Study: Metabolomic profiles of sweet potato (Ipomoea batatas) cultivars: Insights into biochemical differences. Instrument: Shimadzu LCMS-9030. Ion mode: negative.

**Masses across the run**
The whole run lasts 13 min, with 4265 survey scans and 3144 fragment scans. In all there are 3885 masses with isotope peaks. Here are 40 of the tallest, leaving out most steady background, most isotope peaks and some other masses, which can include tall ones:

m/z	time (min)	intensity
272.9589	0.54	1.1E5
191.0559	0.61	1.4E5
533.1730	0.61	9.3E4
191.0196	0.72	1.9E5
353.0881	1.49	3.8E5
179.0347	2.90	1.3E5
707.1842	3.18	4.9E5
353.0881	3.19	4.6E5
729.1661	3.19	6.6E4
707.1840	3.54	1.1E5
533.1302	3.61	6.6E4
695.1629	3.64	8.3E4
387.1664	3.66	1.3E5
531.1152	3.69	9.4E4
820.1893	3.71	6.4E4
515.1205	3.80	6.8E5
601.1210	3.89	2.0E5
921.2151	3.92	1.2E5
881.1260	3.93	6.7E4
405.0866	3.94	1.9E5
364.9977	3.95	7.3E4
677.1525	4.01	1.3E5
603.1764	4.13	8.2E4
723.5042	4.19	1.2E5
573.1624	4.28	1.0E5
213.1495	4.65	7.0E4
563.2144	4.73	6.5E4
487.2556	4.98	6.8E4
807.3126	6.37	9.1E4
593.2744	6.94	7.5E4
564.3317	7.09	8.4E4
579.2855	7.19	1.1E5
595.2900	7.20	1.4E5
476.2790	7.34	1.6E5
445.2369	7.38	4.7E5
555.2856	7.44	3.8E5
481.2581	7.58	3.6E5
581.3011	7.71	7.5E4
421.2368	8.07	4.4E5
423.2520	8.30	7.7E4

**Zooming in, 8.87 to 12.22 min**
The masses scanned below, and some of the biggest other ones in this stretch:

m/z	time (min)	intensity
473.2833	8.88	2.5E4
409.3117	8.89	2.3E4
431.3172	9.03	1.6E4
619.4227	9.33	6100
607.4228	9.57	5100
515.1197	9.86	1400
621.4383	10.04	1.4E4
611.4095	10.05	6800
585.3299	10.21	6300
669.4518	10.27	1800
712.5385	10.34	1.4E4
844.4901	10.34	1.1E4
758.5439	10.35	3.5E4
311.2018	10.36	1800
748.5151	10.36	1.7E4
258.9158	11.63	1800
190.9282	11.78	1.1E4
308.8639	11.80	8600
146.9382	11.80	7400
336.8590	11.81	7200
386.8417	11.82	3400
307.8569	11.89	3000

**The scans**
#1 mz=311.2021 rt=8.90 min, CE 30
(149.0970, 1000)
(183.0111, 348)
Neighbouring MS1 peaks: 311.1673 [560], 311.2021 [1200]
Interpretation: C21H27O2-; most likely C21H28O2 as [M-H]-. No structure assigned. Class: Benzene and substituted derivatives.
Peak formulas, by exact mass: 149.0970 C10H13O- (C11H14O lost)
Chance of each structure for C21H28O2 [M-H]-: 2-[(3,5-diethyl-2-hydroxyphenyl)methyl]-4,6-diethylphenol, CCc1cc(CC)c(O)c(Cc2cc(CC)cc(CC)c2O)c1, p=0.10; Cc1cc(Cc2cc(C)c(C(C)C)cc2O)c(O)cc1C(C)C, p=0.07; 2-tert-butyl-6-[(3-tert-butyl-2-hydroxyphenyl)methyl]phenol, CC(C)(C)c1cccc(Cc2cccc(C(C)(C)C)c2O)c1O, p=0.06; 4-tert-butyl-2-[(5-tert-butyl-2-hydroxyphenyl)methyl]phenol, CC(C)(C)c1ccc(O)c(Cc2cc(C(C)(C)C)ccc2O)c1, p=0.06; none of these, p=0.71

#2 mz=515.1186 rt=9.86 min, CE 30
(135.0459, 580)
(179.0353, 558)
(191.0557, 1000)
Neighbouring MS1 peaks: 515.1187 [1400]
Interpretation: [M-H]- of C25H24O12: Isochlorogenic acid A, O=C(C=Cc1ccc(O)c(O)c1)OC1CC(O)(C(=O)O)CC(OC(=O)C=Cc2ccc(O)c(O)c2)C1O, or an isomer much like it. Class: Organooxygen compounds.
Peak formulas, by exact mass: 135.0459 C8H7O2-; 179.0353 C9H7O4-; 191.0557 C7H11O6-

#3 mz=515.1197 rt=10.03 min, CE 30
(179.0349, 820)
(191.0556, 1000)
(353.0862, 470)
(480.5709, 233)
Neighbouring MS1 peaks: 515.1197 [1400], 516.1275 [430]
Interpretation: The ion is C25H23O12-.
Peak formulas, by exact mass: 179.0349 C9H7O4-; 191.0556 C7H11O6-; 353.0862 C16H17O9- (C9H6O3 lost)
Chance of each structure for C25H24O12 [M-H]-: Cynarin, O=C(C=Cc1ccc(O)c(O)c1)OC1CC(OC(=O)C=Cc2ccc(O)c(O)c2)(C(=O)O)CC(O)C1O, p=0.14; Isochlorogenic acid A, O=C(C=Cc1ccc(O)c(O)c1)OC1CC(O)(C(=O)O)CC(OC(=O)C=Cc2ccc(O)c(O)c2)C1O, p=0.13; 3,4-di-O-caffeoylquinic acid, O=C(C=Cc1ccc(O)c(O)c1)OC1CC(O)(C(=O)O)CC(O)C1OC(=O)C=Cc1ccc(O)c(O)c1, p=0.06; O=C(C=Cc1ccc(O)c(O)c1)OC1CCC(OC(=O)C=Cc2ccc(O)c(O)c2)(C(=O)O)C(O)C1O, p=0.03; none of these, p=0.64

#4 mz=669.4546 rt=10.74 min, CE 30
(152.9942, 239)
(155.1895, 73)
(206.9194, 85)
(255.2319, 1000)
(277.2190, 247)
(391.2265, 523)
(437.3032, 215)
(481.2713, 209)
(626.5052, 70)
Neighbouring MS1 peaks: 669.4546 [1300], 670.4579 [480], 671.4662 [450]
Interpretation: The ion is C37H66O8P-. Class: Glycerophospholipids.
Peak formulas, by exact mass: 255.2319 C16H31O2-; 391.2265 C19H36O6P-; 437.3032 C22H46O6P-; 481.2713 C26H42O6P- (C11H24O2 lost)

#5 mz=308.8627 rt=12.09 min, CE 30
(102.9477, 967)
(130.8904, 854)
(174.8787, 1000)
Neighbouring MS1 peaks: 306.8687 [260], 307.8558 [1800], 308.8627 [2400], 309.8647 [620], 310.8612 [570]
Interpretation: Likely inorganic or metal-containing ion.

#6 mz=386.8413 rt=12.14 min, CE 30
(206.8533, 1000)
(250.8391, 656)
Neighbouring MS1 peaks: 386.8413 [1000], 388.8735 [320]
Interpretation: Likely inorganic or metal-containing ion. A better scan would help confirm this.

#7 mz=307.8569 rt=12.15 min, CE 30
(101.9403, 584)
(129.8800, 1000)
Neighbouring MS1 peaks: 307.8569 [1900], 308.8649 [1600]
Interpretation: Likely inorganic or metal-containing ion. A better scan would help confirm this.

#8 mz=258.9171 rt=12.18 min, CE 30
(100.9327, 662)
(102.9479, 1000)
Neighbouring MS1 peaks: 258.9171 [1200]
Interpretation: Likely inorganic or metal-containing ion. A better scan would help confirm this.

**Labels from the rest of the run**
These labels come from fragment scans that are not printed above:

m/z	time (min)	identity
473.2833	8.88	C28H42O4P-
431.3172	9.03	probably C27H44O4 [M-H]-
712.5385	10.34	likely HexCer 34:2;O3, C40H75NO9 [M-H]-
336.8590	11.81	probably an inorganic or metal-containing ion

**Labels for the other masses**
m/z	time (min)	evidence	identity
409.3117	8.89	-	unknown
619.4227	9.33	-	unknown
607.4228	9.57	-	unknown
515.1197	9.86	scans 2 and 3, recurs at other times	Isochlorogenic acid A or an isomer, C25H24O12 [M-H]- (perhaps background, or a peak's tail)
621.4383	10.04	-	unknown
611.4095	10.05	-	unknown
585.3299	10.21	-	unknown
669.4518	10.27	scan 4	C37H66O8P-
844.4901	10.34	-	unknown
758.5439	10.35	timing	probably [M+HCOO]- of the molecule that gives 712.5385 (likely HexCer 34:2;O3)
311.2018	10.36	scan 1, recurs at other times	probably C21H28O2 [M-H]- (perhaps background, or a peak's tail)
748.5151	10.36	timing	probably [M+Cl]- of the molecule that gives 712.5385 (likely HexCer 34:2;O3)
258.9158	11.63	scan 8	probably an inorganic or metal-containing ion
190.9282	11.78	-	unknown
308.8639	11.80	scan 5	probably an inorganic or metal-containing ion
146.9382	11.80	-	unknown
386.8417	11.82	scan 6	probably an inorganic or metal-containing ion
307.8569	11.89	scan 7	probably an inorganic or metal-containing ion

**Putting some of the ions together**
- At 10.34 min, 3 masses probably come from one molecule, likely HexCer 34:2;O3 (C40H75NO9): 712.5385 [M-H]-, 758.5439 [M+HCOO]- and 748.5151 [M+Cl]-.